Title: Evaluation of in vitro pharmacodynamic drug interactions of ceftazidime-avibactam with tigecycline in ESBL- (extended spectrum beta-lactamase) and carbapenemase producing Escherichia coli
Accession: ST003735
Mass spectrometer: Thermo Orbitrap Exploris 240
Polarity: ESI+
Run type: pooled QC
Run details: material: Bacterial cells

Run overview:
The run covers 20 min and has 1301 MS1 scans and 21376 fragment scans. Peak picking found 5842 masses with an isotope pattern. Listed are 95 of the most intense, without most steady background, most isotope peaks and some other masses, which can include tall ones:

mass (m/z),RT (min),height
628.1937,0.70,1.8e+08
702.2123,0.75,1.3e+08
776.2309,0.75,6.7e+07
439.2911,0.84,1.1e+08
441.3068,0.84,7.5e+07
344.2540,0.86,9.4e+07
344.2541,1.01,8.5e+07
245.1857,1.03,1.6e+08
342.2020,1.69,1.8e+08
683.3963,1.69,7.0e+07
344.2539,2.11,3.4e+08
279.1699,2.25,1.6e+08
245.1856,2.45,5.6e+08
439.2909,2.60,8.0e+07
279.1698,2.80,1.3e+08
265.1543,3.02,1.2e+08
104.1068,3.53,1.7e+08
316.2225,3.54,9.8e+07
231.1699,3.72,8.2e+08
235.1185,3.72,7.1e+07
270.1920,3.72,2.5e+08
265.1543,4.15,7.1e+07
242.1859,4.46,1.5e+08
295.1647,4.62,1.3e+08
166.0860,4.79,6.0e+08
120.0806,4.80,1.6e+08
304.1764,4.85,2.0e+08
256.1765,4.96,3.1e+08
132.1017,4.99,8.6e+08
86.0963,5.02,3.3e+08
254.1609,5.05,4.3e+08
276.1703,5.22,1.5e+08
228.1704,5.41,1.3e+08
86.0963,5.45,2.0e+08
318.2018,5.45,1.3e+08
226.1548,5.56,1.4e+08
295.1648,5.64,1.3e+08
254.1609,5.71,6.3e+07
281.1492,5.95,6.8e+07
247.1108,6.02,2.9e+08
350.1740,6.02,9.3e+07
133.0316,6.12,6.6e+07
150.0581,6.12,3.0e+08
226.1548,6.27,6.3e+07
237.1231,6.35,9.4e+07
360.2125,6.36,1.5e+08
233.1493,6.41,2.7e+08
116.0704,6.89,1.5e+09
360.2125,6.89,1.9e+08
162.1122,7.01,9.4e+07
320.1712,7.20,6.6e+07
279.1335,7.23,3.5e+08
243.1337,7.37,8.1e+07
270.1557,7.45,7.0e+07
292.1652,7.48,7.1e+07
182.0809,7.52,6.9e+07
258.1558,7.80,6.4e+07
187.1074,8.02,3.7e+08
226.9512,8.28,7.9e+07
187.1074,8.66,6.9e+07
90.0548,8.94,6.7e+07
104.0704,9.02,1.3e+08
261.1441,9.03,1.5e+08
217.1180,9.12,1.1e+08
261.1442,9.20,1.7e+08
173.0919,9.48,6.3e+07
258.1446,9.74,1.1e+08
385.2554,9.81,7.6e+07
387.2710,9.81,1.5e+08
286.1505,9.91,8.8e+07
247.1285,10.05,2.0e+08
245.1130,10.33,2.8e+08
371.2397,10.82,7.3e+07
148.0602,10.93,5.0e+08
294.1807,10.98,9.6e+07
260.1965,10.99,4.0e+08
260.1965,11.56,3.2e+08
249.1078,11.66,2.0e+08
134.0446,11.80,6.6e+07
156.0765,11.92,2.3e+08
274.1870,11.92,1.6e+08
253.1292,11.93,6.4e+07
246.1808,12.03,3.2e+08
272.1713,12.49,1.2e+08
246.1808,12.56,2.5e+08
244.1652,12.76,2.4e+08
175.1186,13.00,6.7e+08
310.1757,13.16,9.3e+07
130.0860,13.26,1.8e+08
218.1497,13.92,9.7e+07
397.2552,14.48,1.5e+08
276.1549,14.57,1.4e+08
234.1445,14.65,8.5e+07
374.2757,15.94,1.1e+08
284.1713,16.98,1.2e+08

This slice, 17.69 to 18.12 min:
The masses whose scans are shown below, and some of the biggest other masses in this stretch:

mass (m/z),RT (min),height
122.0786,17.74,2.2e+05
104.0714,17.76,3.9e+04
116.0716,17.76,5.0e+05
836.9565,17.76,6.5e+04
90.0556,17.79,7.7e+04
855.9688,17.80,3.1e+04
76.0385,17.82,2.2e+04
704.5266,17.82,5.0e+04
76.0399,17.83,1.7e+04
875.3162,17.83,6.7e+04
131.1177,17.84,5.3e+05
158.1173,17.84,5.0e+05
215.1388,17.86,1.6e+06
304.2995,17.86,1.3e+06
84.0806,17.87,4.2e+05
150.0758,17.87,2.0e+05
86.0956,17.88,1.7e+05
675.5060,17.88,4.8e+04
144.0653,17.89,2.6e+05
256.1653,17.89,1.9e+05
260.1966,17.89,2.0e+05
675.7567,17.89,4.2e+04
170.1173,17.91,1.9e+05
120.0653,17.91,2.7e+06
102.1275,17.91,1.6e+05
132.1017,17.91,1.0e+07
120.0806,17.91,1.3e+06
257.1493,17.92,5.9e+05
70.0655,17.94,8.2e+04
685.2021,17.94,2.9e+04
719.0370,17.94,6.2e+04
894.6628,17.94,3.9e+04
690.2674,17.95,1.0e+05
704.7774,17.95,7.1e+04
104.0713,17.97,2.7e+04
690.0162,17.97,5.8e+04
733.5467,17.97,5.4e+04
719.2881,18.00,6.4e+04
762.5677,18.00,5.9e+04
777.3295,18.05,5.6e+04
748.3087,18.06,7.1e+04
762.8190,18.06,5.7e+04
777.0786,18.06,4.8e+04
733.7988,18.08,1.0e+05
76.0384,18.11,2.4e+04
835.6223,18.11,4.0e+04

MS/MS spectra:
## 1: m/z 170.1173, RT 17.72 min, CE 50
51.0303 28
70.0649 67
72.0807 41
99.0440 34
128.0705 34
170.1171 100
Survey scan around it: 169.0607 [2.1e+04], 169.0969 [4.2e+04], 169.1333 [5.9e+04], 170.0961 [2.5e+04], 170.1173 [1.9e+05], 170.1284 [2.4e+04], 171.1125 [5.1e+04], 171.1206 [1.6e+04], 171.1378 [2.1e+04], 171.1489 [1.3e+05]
The ion is C9H16NO2+.
Fragment ions:
- 170.1171 C9H16NO2+ precursor
- 128.0705 C6H10NO2+ (loss of C3H6)
- 99.0440 C5H7O2+ (loss of C4H9N)
- 72.0807 C4H10N+ (loss of C5H6O2)
- 70.0649 C4H8N+

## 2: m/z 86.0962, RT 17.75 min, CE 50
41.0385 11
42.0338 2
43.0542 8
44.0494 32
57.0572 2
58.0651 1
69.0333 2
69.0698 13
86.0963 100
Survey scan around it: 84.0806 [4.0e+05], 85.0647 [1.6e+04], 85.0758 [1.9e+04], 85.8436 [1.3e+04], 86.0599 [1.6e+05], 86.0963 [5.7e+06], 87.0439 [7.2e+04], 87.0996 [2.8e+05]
The ion is C5H12N+. May be an in-source fragment.
Fragment ions:
- 86.0963 C5H12N+ precursor
- 69.0698 C5H9+ (loss of NH3)
- 44.0494 C2H6N+ (loss of C3H6)
- 43.0542 C3H7+ (loss of C2H5N)
- 42.0338 C2H4N+ (loss of C3H8)
- 41.0385 C3H5+ (loss of C2H7N)

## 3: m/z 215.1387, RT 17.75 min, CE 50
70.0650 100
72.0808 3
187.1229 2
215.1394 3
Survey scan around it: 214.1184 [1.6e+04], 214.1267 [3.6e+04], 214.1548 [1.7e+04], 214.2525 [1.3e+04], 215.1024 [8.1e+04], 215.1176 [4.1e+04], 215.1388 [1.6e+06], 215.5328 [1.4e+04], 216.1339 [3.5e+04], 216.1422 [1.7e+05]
Tentative: H-Pro-Val-OH (C10H18N2O3, [M+H]+), CC(C)C(NC(=O)C1CCCN1)C(=O)O, or a close isomer.
Fragment ions:
- 215.1394 C10H19N2O3+ precursor
- 72.0808 C4H10N+
- 70.0650 C4H8N+

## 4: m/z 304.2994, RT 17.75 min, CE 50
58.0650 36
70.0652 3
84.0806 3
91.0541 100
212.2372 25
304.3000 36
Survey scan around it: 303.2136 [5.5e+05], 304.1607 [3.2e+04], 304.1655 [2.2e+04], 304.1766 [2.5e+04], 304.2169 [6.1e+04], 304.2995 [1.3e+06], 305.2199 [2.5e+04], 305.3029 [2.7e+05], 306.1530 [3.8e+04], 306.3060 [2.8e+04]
The ion is C21H38N+.
Fragment ions:
- 304.3000 C21H38N+ precursor
- 212.2372 C14H30N+ (loss of C7H8)
- 91.0541 C7H7+
- 58.0650 C3H8N+

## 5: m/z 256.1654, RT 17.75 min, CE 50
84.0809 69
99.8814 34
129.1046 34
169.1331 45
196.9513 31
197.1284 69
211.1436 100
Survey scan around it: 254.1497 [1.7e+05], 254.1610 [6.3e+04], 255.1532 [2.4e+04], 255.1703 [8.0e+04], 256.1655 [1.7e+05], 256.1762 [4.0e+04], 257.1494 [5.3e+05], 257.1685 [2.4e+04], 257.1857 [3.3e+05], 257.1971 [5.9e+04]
Tentative composition C12H22N3O3+. Likely class: Carboxylic acids and derivatives.
Fragment ions:
- 211.1436 C11H19N2O2+ (loss of CH3NO)
- 197.1284 C10H17N2O2+ (loss of C2H5NO)
- 169.1331 C9H17N2O+ (loss of C3H5NO2)
- 84.0809 C5H10N+

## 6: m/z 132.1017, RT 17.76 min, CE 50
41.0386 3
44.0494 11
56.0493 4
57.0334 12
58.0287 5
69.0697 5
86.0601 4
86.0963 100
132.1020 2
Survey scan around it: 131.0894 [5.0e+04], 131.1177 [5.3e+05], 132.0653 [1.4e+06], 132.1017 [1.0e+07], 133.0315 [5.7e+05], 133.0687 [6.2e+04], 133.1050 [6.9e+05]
The ion is C6H14NO2+. May be an in-source fragment.
Fragment ions:
- 132.1020 C6H14NO2+ precursor
- 86.0963 C5H12N+ (loss of CH2O2)
- 69.0697 C5H9+ (loss of CH5NO2)
- 58.0287 C2H4NO+ (loss of C4H10O)
- 57.0334 C3H5O+ (loss of C3H9NO)
- 44.0494 C2H6N+ (loss of C4H8O2)

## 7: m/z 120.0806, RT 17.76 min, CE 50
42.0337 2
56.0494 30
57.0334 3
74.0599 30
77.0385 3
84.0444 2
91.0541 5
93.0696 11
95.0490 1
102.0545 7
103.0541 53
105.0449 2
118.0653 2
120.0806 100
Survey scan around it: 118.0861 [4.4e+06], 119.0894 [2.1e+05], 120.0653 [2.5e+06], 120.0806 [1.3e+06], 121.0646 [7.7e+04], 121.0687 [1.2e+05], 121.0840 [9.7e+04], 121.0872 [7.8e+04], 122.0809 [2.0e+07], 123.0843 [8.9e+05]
The ion is C8H10N+. May be an in-source fragment.
Fragment ions:
- 120.0806 C8H10N+ precursor
- 103.0541 C8H7+ (loss of NH3)
- 93.0696 C7H9+ (loss of HCN)
- 91.0541 C7H7+ (loss of CH3N)
- 77.0385 C6H5+ (loss of C2H5N)
- 56.0494 C3H6N+ (loss of C5H4)

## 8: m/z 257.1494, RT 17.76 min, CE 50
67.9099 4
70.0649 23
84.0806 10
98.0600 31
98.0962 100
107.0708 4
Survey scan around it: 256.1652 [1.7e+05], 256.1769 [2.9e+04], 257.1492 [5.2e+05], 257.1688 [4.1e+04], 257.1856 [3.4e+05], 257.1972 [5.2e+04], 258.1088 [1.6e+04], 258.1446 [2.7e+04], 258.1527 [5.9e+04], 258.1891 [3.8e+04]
Likely formula C12H20N2O4 ([M+H]+, ion C12H21N2O4+).
Fragment ions:
- 107.0708 C4H11O3+
- 98.0962 C6H12N+
- 98.0600 C5H8NO+
- 84.0806 C5H10N+
- 70.0649 C4H8N+
Candidates for C12H20N2O4 [M+H]+, with the chance of each:
- 0.10 CCC(C)C(NC(=O)CN1CCCC1=O)C(=O)O
- 0.06 CC(C)CC(NC(=O)C1CCCN1C=O)C(=O)O (in silico)
- 0.05 CCC(C)C(NC(=O)C1CCCN1C=O)C(=O)O (in silico)
- 0.03 CC(C)CC(NC(=O)CN1CCCC1=O)C(=O)O
- 0.76 something else

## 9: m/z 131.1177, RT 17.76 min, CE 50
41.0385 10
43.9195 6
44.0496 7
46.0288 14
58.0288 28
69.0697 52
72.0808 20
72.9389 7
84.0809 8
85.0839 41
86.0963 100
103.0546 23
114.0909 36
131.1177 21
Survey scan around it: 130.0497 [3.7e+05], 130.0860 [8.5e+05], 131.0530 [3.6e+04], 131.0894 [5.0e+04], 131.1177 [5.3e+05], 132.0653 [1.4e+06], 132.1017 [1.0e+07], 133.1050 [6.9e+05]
Likely formula C6H14N2O ([M+H]+, ion C6H15N2O+).
Fragment ions:
- 131.1177 C6H15N2O+ precursor
- 114.0909 C6H12NO+ (loss of NH3)
- 86.0963 C5H12N+ (loss of CH3NO)
- 84.0809 C5H10N+ (loss of CH5NO)
- 72.0808 C4H10N+ (loss of C2H5NO)
- 69.0697 C5H9+ (loss of CH6N2O)
- 58.0288 C2H4NO+ (loss of C4H11N)
- 46.0288 CH4NO+ (loss of C5H11N)
- 44.0496 C2H6N+ (loss of C4H9NO)
- 41.0385 C3H5+ (loss of C3H10N2O)
Candidates for C6H14N2O [M+H]+, with the chance of each:
- 0.45 N-(5-aminopentyl)formamide, NCCCCCNC=O
- 0.55 something else

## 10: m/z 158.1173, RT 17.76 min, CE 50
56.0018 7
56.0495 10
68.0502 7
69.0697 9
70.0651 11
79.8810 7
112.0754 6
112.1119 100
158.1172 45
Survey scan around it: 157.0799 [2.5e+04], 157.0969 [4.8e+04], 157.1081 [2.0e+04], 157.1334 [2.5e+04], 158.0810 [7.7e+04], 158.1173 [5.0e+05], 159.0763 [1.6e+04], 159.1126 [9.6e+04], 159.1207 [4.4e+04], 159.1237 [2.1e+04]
Likely formula C8H15NO2 ([M+H]+, ion C8H16NO2+). Likely class: Carboxylic acids and derivatives.
Fragment ions:
- 158.1172 C8H16NO2+ precursor
- 112.1119 C7H14N+ (loss of CH2O2)
- 112.0754 C6H10NO+ (loss of C2H6O)
- 70.0651 C4H8N+ (loss of C4H8O2)
- 69.0697 C5H9+ (loss of C3H7NO2)
- 68.0502 C4H6N+ (loss of C4H10O2)
- 56.0495 C3H6N+
Candidates for C8H15NO2 [M+H]+, with the chance of each:
- 0.18 2-(ethenylamino)-4-methylpentanoic acid, C=CNC(CC(C)C)C(=O)O
- 0.09 2-methyl-4-(2-methylpropyl)-1,3-oxazolidin-5-one, CC(C)CC1NC(C)OC1=O
- 0.06 2-(pentylideneamino)propanoic acid, CCCCC=NC(C)C(=O)O
- 0.05 C=CNC(C(=O)O)C(C)CC (in silico)
- 0.62 something else

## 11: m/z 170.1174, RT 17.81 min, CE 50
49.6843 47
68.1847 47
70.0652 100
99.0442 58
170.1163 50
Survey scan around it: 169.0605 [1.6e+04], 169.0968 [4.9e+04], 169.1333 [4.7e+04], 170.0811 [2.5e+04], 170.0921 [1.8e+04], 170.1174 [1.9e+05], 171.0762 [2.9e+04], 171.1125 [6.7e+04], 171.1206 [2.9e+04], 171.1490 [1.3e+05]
Likely formula C9H15NO2 ([M+H]+, ion C9H16NO2+).
Fragment ions:
- 170.1163 C9H16NO2+ precursor
- 99.0442 C5H7O2+ (loss of C4H9N)
- 70.0652 C4H8N+
Candidates for C9H15NO2 [M+H]+, with the chance of each:
- 0.32 2-methyl-4-pyrrolidin-1-ylbut-2-enoic acid, CC(=CCN1CCCC1)C(=O)O
- 0.68 something else

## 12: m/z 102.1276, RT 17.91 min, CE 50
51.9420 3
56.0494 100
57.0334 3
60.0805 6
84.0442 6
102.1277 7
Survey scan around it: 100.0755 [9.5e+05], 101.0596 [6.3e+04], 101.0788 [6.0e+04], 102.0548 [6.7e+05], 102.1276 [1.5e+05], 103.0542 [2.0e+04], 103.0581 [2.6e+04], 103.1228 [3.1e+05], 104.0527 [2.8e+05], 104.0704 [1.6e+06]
The ion is C6H16N+. The spectrum may be mixed.

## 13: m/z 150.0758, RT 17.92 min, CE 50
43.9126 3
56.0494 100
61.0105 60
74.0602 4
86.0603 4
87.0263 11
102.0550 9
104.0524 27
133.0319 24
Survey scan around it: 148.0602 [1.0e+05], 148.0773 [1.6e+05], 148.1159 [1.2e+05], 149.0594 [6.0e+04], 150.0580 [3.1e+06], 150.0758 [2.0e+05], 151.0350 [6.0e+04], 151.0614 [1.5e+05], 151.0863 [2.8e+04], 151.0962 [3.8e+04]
Likely formula C5H11NO4 ([M+H]+, ion C5H12NO4+). Much of the strong signal is not assigned to this ion. The spectrum may be mixed.

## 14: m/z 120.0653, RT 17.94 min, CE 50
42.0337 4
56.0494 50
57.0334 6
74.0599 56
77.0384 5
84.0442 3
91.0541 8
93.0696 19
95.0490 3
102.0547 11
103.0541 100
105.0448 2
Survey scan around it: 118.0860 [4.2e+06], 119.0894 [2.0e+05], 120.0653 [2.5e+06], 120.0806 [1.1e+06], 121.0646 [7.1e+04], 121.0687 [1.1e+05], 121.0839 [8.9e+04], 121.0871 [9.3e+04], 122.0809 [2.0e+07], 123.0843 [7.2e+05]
The ion is C4H10NO3+.

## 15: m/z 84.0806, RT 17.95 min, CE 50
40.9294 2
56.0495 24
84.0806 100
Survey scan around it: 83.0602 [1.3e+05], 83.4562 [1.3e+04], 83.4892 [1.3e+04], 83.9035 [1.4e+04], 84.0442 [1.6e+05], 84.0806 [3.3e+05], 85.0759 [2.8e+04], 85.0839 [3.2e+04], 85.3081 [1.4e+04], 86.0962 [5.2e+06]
The ion is C5H10N+. A better scan would help confirm this.
Fragment ions:
- 84.0806 C5H10N+ precursor
- 56.0495 C3H6N+ (loss of C2H4)
Candidates for C5H9N [M+H]+, with the chance of each:
- 0.12 Pentanenitrile, CCCCC#N
- 0.06 2-Methylbutyronitrile, CCC(C)C#N
- 0.82 something else

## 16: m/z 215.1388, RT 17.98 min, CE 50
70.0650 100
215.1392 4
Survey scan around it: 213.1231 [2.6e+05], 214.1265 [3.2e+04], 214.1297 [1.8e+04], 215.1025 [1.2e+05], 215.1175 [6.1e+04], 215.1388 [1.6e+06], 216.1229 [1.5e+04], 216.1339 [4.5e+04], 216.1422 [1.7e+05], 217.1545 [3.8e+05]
Likely H-Pro-Val-OH, CC(C)C(NC(=O)C1CCCN1)C(=O)O or a close isomer (C10H18N2O3, [M+H]+).
Fragment ions:
- 215.1392 C10H19N2O3+ precursor
- 70.0650 C4H8N+

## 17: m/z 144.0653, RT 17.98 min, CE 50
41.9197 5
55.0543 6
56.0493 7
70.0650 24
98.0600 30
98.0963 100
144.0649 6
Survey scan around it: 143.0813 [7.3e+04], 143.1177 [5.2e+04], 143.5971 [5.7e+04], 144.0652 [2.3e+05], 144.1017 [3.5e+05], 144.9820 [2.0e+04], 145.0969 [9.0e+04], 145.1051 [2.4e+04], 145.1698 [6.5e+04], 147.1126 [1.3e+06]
Likely formula C6H9NO3 ([M+H]+, ion C6H10NO3+). Much of the strong signal is not assigned to this ion. The spectrum may be mixed.

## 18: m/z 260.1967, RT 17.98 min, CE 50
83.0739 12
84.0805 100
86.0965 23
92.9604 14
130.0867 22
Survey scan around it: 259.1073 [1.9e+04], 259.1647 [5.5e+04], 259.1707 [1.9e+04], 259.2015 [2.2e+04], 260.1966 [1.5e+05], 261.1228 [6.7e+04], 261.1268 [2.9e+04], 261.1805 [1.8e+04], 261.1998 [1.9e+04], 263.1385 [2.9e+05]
Likely formula C12H25N3O3 ([M+H]+, ion C12H26N3O3+).
Fragment ions:
- 130.0867 C6H12NO2+
- 86.0965 C5H12N+
- 84.0805 C5H10N+
Candidates for C12H25N3O3 [M+H]+, with the chance of each:
- 0.20 H-Lys-Leu-OH, CC(C)CC(NC(=O)C(N)CCCCN)C(=O)O
- 0.03 [(2S)-2-amino-4-methylpentanoyl] (2S)-2,6-diaminohexanoate, CC(C)CC(N)C(=O)OC(=O)C(N)CCCCN
- 0.77 something else

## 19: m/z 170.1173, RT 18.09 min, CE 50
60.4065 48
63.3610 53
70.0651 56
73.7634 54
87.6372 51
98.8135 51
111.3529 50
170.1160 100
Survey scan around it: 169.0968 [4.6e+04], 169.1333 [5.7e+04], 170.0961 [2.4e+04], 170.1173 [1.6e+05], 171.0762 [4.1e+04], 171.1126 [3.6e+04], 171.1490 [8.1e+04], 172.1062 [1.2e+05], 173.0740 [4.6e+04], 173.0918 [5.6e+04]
The ion is C9H16NO2+. A better scan would help confirm this. Much of the strong signal is not assigned to this ion.

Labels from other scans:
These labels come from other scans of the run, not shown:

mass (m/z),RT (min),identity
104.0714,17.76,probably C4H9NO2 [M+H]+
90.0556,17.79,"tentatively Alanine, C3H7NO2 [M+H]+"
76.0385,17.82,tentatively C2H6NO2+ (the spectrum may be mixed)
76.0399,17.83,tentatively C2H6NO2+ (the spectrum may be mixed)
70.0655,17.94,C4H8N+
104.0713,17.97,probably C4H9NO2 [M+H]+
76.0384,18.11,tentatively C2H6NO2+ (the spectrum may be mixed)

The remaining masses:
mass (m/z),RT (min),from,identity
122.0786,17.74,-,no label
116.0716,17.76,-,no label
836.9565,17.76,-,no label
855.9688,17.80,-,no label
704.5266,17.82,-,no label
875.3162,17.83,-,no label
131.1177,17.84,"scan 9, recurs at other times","probably C6H14N2O [M+H]+ (perhaps background, or a peak's tail)"
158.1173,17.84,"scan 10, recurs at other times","probably C8H15NO2 [M+H]+ (perhaps background, or a peak's tail)"
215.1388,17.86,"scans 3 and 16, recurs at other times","likely H-Pro-Val-OH or an isomer, C10H18N2O3 [M+H]+ (perhaps background, or a peak's tail)"
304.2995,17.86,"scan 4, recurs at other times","C21H38N+ (perhaps background, or a peak's tail)"
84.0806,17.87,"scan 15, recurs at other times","probably C5H10N+ (perhaps background, or a peak's tail)"
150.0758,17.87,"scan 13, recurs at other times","probably C5H11NO4 [M+H]+ (the spectrum may be mixed) (perhaps background, or a peak's tail)"
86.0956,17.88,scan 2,C5H12N+
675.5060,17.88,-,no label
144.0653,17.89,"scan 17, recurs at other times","probably C6H9NO3 [M+H]+ (the spectrum may be mixed) (perhaps background, or a peak's tail)"
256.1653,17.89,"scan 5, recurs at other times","tentatively C12H22N3O3+ (perhaps background, or a peak's tail)"
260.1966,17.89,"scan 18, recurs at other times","probably C12H25N3O3 [M+H]+ (perhaps background, or a peak's tail)"
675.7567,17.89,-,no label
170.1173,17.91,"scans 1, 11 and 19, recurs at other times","probably C9H15NO2 [M+H]+ (perhaps background, or a peak's tail)"
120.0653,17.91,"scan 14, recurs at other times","probably C4H10NO3+ (perhaps background, or a peak's tail)"
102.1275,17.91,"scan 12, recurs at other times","probably C6H16N+ (the spectrum may be mixed) (perhaps background, or a peak's tail)"
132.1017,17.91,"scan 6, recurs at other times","C6H14NO2+ (perhaps background, or a peak's tail)"
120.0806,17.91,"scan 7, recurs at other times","C8H10N+ (perhaps background, or a peak's tail)"
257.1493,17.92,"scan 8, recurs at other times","probably C12H20N2O4 [M+H]+ (perhaps background, or a peak's tail)"
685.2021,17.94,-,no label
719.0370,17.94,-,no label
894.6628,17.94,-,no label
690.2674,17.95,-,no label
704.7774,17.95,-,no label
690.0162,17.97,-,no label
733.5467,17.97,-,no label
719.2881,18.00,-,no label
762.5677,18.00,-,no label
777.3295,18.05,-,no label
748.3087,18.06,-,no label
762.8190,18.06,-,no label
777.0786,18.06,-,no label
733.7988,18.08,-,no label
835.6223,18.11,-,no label